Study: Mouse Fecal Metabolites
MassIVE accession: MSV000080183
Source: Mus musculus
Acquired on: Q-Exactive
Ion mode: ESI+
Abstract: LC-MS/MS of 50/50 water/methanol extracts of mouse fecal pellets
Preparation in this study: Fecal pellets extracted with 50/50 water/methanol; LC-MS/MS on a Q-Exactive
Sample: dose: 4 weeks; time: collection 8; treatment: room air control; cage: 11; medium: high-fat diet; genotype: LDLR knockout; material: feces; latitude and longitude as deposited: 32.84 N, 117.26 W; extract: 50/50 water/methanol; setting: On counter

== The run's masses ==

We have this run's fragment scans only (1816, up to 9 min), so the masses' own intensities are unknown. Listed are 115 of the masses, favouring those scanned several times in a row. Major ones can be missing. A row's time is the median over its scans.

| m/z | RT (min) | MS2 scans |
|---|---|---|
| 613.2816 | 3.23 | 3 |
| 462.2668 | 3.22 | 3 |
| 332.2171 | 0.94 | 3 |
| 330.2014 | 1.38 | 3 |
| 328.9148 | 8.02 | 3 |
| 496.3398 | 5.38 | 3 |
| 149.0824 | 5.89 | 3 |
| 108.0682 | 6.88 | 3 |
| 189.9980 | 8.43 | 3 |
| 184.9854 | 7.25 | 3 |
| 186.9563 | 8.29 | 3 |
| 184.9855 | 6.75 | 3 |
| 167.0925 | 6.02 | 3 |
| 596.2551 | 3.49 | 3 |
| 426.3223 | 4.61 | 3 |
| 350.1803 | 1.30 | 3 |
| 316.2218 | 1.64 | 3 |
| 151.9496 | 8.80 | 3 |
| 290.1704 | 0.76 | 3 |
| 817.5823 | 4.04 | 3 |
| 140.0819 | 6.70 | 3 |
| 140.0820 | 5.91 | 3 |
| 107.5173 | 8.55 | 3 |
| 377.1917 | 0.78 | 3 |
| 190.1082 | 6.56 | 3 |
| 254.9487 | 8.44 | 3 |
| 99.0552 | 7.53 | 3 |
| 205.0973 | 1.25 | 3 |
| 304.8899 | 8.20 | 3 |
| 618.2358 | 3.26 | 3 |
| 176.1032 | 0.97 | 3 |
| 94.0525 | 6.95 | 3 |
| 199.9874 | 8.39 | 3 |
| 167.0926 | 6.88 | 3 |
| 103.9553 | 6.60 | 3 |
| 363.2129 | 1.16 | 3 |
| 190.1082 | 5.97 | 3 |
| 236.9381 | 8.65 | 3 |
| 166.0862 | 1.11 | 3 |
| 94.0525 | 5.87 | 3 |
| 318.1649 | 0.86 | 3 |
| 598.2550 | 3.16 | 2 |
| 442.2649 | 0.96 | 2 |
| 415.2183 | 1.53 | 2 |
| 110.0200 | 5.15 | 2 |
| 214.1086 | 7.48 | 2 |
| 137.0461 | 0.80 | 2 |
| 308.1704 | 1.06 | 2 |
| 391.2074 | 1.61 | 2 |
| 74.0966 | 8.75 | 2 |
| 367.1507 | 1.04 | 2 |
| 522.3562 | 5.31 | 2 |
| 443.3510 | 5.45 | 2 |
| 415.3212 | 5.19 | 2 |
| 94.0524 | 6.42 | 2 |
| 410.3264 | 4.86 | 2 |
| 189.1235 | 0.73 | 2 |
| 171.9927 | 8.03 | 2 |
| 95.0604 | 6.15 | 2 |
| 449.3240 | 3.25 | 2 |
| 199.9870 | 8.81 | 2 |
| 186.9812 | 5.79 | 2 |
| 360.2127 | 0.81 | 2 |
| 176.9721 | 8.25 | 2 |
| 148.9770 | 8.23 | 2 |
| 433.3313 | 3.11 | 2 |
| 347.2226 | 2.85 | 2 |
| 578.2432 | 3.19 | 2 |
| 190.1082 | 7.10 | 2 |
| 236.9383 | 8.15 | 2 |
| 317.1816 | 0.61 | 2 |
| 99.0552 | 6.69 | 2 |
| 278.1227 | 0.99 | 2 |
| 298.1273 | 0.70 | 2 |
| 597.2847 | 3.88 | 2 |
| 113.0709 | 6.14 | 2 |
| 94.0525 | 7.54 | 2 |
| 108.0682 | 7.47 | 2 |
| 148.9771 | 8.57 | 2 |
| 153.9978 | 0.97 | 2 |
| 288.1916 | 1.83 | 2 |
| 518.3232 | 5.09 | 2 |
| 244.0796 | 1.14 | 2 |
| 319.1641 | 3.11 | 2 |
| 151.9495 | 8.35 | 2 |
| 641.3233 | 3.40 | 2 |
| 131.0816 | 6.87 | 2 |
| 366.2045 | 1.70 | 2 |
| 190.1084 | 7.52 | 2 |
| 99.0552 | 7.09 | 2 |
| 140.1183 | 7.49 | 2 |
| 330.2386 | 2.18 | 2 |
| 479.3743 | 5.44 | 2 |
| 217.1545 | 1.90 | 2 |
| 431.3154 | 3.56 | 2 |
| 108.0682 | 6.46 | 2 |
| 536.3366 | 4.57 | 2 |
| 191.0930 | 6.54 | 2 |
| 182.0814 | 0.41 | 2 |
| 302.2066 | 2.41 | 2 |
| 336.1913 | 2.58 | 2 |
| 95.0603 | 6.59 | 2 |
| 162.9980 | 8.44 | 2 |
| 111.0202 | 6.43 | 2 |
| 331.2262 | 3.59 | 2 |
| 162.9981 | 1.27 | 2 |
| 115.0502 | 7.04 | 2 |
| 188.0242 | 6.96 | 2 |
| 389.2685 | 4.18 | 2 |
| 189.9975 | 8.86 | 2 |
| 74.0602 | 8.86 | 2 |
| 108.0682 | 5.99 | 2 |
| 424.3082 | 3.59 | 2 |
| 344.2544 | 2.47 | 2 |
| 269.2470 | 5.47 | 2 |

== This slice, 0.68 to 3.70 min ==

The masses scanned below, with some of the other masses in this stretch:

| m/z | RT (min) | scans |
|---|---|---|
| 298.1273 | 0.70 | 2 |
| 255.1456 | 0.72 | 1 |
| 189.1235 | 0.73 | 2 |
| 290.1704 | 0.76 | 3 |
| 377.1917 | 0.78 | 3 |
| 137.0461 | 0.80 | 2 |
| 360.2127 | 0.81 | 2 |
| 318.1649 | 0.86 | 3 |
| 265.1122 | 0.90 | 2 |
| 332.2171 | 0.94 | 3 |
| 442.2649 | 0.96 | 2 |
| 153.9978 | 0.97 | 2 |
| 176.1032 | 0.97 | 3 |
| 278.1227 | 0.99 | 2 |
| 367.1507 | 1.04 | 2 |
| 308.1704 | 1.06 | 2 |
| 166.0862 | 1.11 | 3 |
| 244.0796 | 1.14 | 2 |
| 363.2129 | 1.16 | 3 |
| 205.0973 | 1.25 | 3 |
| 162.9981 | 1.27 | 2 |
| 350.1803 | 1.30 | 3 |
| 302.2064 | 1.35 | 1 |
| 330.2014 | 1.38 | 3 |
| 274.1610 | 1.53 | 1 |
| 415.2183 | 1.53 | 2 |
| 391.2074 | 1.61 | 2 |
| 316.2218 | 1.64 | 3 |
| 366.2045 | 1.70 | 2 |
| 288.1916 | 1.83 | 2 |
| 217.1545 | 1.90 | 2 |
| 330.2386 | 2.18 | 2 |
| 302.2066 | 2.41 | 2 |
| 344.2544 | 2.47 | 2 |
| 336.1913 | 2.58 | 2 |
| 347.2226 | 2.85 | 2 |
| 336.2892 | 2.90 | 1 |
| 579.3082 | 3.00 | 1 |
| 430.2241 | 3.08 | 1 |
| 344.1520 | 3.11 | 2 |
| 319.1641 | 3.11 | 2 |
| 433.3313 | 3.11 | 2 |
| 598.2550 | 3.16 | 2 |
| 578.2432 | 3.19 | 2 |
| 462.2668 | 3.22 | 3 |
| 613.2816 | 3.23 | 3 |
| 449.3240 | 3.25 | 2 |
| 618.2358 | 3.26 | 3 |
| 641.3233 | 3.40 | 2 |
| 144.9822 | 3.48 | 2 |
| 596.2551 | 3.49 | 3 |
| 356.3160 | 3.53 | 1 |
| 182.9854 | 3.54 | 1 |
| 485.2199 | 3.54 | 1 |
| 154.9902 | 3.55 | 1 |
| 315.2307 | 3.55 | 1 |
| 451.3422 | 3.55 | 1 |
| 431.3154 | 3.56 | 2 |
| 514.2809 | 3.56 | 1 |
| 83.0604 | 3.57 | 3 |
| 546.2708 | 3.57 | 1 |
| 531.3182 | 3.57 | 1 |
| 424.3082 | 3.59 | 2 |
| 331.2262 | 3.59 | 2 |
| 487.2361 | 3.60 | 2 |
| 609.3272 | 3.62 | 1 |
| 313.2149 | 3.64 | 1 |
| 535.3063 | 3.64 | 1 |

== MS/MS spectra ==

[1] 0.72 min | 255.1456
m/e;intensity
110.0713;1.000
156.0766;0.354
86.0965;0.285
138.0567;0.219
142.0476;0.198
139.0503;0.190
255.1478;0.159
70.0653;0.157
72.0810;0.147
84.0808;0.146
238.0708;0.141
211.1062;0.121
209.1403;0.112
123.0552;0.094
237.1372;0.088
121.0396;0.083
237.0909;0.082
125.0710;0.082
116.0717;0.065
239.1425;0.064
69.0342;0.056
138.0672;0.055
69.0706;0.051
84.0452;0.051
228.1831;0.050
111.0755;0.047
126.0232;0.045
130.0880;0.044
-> Diagnostic: 110.0713 histidine immonium. Tentative: histidyl-dl-valine (C11H18N4O3, [M+H]+), CC(C)C(NC(=O)C(N)Cc1c[nH]cn1)C(=O)O, or a close isomer.

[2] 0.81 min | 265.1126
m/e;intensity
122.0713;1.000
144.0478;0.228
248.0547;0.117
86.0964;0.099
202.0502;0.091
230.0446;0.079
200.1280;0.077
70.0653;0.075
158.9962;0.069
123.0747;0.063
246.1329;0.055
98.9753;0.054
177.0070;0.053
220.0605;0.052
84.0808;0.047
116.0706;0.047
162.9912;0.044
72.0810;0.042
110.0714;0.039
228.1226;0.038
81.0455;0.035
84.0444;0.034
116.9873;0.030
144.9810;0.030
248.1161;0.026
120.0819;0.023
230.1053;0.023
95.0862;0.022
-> Tentative composition C12H17N4OS+. A better scan would help confirm this.

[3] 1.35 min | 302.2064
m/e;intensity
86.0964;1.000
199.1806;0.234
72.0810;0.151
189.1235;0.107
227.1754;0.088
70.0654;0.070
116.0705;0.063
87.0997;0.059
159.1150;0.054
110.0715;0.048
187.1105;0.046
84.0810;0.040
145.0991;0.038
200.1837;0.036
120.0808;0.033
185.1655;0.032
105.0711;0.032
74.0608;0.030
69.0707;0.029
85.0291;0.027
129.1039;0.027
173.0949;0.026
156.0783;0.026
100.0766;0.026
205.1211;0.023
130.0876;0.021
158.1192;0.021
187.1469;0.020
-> Fragment formulas: 86.0964 C5H12N+, 72.0810 C4H10N+. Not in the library, but it fragments like Leucylvaline (CC(C)CC(N)C(=O)NC(C(=O)O)C(C)C) offset by +71.0371 = +C3H5NO. So [M+H]+ of C14H27N3O4. The scaffold is a hypothesis.

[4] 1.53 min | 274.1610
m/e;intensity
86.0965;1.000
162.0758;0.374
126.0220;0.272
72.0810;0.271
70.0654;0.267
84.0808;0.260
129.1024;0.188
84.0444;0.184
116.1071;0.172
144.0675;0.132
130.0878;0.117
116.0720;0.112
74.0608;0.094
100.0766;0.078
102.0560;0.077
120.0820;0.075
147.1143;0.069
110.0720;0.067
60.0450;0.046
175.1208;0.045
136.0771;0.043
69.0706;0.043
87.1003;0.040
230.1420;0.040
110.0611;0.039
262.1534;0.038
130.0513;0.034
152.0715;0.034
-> By mass alone: 86.0965 C5H12N+, 84.0808 C5H10N+, 74.0608 C3H8NO+, 72.0810 C4H10N+, 70.0654 C4H8N+.

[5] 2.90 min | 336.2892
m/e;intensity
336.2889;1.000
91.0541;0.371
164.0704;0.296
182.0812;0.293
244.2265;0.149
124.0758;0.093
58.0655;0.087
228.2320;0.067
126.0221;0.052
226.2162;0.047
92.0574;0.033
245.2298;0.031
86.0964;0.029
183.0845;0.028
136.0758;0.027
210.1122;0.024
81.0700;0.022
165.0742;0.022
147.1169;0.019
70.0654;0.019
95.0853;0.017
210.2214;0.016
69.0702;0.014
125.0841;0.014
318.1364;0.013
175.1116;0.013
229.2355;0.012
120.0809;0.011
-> Fragments: 244.2265 C14H30NO2+, 91.0541 C7H7+. The ion is C21H38NO2+.

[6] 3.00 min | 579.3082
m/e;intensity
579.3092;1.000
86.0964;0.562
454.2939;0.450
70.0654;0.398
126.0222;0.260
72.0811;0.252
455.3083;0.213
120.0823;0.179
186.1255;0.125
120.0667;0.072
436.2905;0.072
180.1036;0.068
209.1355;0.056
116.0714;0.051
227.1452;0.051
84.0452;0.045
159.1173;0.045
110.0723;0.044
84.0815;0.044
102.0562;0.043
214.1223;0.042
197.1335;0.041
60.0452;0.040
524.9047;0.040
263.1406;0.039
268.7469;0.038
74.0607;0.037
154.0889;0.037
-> By mass alone: 116.0714 C5H10NO2+, 86.0964 C5H12N+, 84.0452 C4H6NO+, 72.0811 C4H10N+, 70.0654 C4H8N+.

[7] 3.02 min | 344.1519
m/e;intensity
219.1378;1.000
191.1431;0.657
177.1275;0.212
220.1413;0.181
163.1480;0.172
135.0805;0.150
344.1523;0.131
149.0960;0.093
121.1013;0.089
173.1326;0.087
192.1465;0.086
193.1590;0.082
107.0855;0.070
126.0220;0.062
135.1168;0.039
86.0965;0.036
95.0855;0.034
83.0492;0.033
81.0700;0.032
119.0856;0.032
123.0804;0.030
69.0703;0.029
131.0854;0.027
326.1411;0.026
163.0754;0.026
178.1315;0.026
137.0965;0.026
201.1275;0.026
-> Peaks explained: 219.1378 C14H19O2+, 191.1431 C13H19O+, 177.1275 C12H17O+, 163.1480 C12H19+. The ion is C16H26NO5S+.

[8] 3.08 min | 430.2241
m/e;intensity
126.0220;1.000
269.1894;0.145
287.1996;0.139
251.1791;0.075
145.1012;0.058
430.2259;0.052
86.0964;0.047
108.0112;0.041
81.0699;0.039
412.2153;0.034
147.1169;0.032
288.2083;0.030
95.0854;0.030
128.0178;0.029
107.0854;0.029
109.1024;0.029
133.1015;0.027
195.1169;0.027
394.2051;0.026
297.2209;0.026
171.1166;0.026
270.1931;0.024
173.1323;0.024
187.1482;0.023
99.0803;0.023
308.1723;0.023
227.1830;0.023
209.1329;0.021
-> Peaks explained: 269.1894 C19H25O+, 126.0220 C2H8NO3S+. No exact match. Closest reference: taurohyocholic acid, CC(CCC(=O)NCCS(=O)(=O)O)C1CCC2C3C(O)C(O)C4CC(O)CCC4(C)C3CCC12C ([M+H-H2O]+ 498.2884), shifted by -68.0626 (-C5H8). That gives C21H36NO6S+. Treat the relationship as a lead only.

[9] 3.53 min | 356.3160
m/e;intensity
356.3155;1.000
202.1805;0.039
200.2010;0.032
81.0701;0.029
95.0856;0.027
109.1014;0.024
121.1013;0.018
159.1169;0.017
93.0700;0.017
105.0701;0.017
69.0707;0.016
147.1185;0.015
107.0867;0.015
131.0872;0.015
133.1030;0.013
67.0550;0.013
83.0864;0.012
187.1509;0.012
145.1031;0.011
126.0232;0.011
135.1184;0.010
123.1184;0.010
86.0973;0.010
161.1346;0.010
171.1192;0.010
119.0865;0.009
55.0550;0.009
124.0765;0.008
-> Assigned product ions: 202.1805 C11H24NO2+, 200.2010 C12H26NO+, 95.0856 C7H11+, 81.0701 C6H9+. Tentative composition C21H42NO3+.

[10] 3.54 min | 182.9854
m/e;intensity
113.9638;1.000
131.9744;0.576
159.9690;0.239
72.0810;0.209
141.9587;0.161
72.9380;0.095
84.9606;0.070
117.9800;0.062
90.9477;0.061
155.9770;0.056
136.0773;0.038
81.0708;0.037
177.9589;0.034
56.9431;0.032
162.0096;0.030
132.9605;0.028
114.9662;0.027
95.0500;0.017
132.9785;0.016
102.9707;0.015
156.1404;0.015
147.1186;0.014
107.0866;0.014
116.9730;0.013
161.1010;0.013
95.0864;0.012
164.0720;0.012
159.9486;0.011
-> Likely inorganic or metal-containing ion.

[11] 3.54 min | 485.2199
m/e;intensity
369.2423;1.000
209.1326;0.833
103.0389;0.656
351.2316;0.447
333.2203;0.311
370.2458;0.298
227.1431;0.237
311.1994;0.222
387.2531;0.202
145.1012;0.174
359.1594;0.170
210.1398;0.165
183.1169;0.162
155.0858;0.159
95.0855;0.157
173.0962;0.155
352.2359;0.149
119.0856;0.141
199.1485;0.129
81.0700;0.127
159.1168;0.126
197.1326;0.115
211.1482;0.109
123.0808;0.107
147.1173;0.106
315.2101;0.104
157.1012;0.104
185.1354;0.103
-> Fragment formulas: 311.1994 C21H27O2+, 227.1431 C16H19O+, 209.1326 C16H17+, 103.0389 C4H7O3+. C24H37O8S+; most likely C24H36O8S as [M+H]+. No structure assigned.

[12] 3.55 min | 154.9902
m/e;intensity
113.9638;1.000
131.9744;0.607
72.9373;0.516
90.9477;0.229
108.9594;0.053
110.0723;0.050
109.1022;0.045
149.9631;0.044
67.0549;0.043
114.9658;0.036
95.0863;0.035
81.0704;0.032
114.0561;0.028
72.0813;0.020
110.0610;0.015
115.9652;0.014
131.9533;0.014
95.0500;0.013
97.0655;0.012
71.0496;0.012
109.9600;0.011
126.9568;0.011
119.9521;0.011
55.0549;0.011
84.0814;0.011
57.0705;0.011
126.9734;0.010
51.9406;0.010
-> Likely inorganic or metal-containing ion.

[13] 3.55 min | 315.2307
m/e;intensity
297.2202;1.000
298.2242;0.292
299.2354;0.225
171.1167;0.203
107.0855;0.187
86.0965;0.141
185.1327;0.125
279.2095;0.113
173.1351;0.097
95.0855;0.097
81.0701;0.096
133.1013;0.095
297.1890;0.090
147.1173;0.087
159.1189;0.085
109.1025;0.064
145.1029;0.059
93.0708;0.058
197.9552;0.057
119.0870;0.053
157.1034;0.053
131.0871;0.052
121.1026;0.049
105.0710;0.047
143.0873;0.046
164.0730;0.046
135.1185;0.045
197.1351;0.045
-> Losses from the precursor: H2O to 297.2202, 2 H2O to 279.2095. By mass alone: 171.1167 C13H15+, 107.0855 C8H11+, 95.0855 C7H11+, 86.0965 C5H12N+, 81.0701 C6H9+.

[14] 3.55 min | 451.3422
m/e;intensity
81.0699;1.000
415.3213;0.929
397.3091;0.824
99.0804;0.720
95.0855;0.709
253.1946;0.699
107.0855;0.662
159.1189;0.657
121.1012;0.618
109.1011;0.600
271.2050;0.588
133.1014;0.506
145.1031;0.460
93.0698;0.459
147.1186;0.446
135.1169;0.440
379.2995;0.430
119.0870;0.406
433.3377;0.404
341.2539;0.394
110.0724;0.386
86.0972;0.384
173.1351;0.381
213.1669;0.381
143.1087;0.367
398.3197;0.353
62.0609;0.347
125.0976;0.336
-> Losses from the precursor: 2 H2O to 415.3213, 3 H2O to 397.3091. By mass alone: 121.1012 C9H13+, 109.1011 C8H13+, 107.0855 C8H11+, 95.0855 C7H11+, 81.0699 C6H9+.

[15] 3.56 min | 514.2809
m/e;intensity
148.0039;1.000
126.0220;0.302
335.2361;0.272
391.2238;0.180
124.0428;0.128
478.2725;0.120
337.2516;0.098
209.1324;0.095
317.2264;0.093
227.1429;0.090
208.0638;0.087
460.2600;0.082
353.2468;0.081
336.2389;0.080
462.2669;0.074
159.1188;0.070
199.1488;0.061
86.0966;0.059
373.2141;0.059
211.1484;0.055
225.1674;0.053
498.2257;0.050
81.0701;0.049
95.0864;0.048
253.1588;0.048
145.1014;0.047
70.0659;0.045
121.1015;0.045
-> Tentative composition C26H44NO7S+. A better scan would help confirm this.

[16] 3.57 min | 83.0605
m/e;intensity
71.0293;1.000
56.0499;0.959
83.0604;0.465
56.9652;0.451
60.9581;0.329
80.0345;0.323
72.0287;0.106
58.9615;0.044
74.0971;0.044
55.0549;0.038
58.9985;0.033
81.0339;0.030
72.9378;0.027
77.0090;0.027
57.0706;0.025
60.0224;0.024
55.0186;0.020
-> The ion is C4H7N2+. A better scan would help confirm this. Some main peaks are unassigned, so the spectrum may be mixed.

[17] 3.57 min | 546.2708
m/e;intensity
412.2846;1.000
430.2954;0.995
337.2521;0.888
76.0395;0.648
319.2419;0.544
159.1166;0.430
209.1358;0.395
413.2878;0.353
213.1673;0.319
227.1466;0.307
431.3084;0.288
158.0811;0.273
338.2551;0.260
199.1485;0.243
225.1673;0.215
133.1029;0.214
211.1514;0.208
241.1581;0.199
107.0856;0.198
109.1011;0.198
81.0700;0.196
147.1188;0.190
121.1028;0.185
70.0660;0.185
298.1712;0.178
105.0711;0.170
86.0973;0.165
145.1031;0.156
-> Fragment formulas: 337.2521 C24H33O+, 76.0395 C2H6NO2+. C26H44NO9S+; most likely C26H43NO9S as [M+H]+. No structure assigned.
Possible structures for C26H43NO9S [M+H]+ (probability):
- CC(CCC(=O)NCC(=O)O)C1CCC2C3C(O)CC4CC(OS(=O)(=O)O)CCC4(C)C3CC(O)C12C 8%
- CC(CCC(=O)NCC(=O)O)C1CCC2C3C(OS(=O)(=O)O)CC4CC(O)CCC4(C)C3CC(O)C12C 4%
- other 88%

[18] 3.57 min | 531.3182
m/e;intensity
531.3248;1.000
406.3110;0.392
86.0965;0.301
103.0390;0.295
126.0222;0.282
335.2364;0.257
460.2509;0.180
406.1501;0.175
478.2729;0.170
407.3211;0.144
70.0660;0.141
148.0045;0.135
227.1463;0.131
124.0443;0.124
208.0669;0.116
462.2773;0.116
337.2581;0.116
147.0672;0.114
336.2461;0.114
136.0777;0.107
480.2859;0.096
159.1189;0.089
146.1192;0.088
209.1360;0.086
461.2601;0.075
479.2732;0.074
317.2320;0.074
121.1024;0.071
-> By mass alone: 103.0390 C4H7O3+, 86.0965 C5H12N+, 70.0660 C4H8N+.

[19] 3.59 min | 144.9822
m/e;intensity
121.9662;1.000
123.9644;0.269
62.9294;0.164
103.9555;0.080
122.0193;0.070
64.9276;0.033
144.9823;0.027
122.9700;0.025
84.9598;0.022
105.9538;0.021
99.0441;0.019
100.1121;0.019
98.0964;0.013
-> Likely inorganic or metal-containing ion.

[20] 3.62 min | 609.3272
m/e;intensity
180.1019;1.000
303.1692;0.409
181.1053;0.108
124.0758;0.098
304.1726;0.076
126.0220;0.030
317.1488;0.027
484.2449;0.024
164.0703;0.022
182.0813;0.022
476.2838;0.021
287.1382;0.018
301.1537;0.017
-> Assigned product ions: 303.1692 C17H23N2O3+, 180.1019 C10H14NO2+, 124.0758 C7H10NO+. Tentative composition C33H45N4O7+.

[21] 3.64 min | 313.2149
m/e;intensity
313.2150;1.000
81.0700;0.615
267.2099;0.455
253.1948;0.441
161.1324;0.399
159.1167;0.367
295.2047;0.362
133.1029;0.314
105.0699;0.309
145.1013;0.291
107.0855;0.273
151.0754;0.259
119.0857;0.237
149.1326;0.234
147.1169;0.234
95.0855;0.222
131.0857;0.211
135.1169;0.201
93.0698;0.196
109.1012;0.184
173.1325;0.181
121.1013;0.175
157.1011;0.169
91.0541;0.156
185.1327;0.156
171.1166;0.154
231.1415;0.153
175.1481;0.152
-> Losses from the precursor: H2O to 295.2047, CH2O2 to 267.2099, C2H4O2 to 253.1948. By mass alone: 161.1324 C12H17+, 159.1167 C12H15+, 145.1013 C11H13+, 105.0699 C8H9+, 81.0700 C6H9+.

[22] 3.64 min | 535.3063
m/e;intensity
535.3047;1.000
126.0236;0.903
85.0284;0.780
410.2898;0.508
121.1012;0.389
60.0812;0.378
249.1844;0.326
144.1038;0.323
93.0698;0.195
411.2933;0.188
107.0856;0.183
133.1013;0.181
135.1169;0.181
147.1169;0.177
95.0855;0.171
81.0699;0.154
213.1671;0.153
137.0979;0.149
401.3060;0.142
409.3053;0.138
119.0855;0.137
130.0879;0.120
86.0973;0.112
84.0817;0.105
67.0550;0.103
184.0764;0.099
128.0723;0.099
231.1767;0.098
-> Assigned ions: 410.2898 C23H40NO5+, 121.1012 C9H13+, 85.0284 C4H5O2+, 60.0812 C3H10N+. C25H47N2O8S+; most likely C25H46N2O8S as [M+H]+. No structure assigned.
Possible structures for C25H46N2O8S [M+H]+ (probability):
- C[N+](C)(C)CC(CC(=O)[O-])OC(=O)CCCCCCCC=CCCCCCC(=O)NCCS(=O)(=O)O (in silico) 18%
- other 82%

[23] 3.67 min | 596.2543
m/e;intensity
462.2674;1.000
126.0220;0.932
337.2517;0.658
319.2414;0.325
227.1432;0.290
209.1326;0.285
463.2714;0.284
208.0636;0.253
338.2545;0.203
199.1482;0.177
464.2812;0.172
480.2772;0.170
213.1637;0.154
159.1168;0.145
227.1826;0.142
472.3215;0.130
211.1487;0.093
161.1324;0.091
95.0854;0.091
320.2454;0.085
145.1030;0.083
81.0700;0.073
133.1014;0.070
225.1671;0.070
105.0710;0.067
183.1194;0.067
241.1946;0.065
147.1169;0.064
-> Assigned ions: 462.2674 C22H40NO9+, 126.0220 C2H8NO3S+. [M+H]+ of C26H45NO10S2; a weak lead is 3-Sulfocholyltaurine, CC(CCC(=O)NCCS(=O)(=O)O)C1CCC2C3C(O)CC4CC(OS(=O)(=O)O)CCC4(C)C3CC(O)C12C or something close to it. Class: Steroids and steroid derivatives.
Possible structures for C26H45NO10S2 [M+H]+ (probability):
- 3-Sulfocholyltaurine, CC(CCC(=O)NCCS(=O)(=O)O)C1CCC2C3C(O)CC4CC(OS(=O)(=O)O)CCC4(C)C3CC(O)C12C 40%
- CC(CCC(=O)NCCS(=O)(=O)O)C1CCC2C3C(OS(=O)(=O)O)CC4CC(O)CCC4(C)C3CC(O)C12C 13%
- CC(CCC(=O)NCCS(=O)(=O)O)C1CCC2C3C(OS(=O)(=O)O)C(O)C4CC(O)CCC4(C)C3CCC12C 6%
- other 41%

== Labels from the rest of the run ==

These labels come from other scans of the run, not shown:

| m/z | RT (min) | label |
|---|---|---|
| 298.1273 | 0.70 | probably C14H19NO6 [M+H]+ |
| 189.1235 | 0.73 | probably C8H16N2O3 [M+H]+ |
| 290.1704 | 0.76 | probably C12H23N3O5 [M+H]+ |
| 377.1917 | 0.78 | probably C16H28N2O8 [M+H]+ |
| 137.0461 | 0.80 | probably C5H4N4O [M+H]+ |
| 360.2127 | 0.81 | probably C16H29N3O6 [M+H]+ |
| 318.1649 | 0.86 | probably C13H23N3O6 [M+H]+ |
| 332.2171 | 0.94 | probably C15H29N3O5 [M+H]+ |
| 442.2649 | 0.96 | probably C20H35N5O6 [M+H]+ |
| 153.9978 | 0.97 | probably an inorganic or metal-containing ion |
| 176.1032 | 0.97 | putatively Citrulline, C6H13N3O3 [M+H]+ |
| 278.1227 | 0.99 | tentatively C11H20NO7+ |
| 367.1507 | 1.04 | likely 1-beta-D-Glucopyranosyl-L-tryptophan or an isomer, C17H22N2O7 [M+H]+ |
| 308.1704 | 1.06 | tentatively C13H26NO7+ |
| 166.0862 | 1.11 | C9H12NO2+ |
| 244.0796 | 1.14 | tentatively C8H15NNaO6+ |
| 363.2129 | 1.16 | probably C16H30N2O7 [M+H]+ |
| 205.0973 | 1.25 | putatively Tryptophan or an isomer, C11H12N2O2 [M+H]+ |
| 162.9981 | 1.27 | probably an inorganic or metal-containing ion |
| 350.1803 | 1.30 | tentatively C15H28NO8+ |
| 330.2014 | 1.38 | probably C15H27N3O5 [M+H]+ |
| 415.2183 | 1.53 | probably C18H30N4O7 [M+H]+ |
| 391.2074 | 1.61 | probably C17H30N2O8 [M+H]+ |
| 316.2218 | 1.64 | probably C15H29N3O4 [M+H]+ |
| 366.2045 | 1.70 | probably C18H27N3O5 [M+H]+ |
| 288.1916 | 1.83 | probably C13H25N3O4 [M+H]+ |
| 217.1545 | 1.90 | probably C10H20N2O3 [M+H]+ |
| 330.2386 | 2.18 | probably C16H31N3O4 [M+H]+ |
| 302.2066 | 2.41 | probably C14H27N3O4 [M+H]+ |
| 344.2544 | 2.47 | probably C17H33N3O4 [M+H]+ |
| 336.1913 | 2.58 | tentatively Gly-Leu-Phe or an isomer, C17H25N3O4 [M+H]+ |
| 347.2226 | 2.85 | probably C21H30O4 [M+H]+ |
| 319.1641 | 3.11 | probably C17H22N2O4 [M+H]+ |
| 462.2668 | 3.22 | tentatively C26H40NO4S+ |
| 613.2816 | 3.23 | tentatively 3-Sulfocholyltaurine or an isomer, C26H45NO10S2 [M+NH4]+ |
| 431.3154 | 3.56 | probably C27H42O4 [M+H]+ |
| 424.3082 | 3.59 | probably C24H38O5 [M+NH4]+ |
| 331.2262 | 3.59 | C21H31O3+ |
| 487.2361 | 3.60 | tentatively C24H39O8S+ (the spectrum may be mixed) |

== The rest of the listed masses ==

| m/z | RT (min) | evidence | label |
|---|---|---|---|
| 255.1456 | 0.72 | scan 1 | tentatively histidyl-dl-valine or an isomer, C11H18N4O3 [M+H]+ |
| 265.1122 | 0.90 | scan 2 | tentatively C12H17N4OS+ |
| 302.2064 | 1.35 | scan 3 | probably C14H27N3O4 [M+H]+ |
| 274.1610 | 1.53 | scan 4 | not assigned |
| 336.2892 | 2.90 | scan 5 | C21H38NO2+ |
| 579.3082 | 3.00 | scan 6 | not assigned |
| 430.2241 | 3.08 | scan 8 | C21H36NO6S+ |
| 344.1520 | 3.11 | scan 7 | C16H26NO5S+ |
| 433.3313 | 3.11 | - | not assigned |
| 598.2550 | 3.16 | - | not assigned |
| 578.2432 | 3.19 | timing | probably [M+H-H2O]+ of the molecule that gives 613.2816 (tentatively 3-Sulfocholyltaurine or an isomer) |
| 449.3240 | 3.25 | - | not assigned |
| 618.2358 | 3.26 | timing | probably [M+Na]+ of the molecule that gives 613.2816 (tentatively 3-Sulfocholyltaurine or an isomer) |
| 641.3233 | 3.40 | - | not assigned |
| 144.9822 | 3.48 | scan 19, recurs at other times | probably an inorganic or metal-containing ion (perhaps background, or a peak's tail) |
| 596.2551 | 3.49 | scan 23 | tentatively 3-Sulfocholyltaurine or an isomer, C26H45NO10S2 [M+H]+ |
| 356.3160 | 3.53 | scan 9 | tentatively C21H42NO3+ |
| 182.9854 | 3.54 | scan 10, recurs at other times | probably an inorganic or metal-containing ion (perhaps background, or a peak's tail) |
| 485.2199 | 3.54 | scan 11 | probably C24H36O8S [M+H]+ |
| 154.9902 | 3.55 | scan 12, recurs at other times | probably an inorganic or metal-containing ion (perhaps background, or a peak's tail) |
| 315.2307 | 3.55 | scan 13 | not assigned |
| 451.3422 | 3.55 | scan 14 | not assigned |
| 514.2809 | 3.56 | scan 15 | tentatively C26H44NO7S+ |
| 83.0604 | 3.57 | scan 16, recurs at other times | probably C4H7N2+ (the spectrum may be mixed) (perhaps background, or a peak's tail) |
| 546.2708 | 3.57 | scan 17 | probably C26H43NO9S [M+H]+ |
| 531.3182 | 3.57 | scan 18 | not assigned |
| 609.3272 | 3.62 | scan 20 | tentatively C33H45N4O7+ |
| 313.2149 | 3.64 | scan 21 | not assigned |
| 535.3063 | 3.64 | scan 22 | probably C25H46N2O8S [M+H]+ |

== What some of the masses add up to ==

- At 3.23 min, 3 masses probably come from one molecule, tentatively 3-Sulfocholyltaurine or an isomer (C26H45NO10S2): 613.2816 [M+NH4]+, 618.2358 [M+Na]+ and 578.2432 [M+H-H2O]+.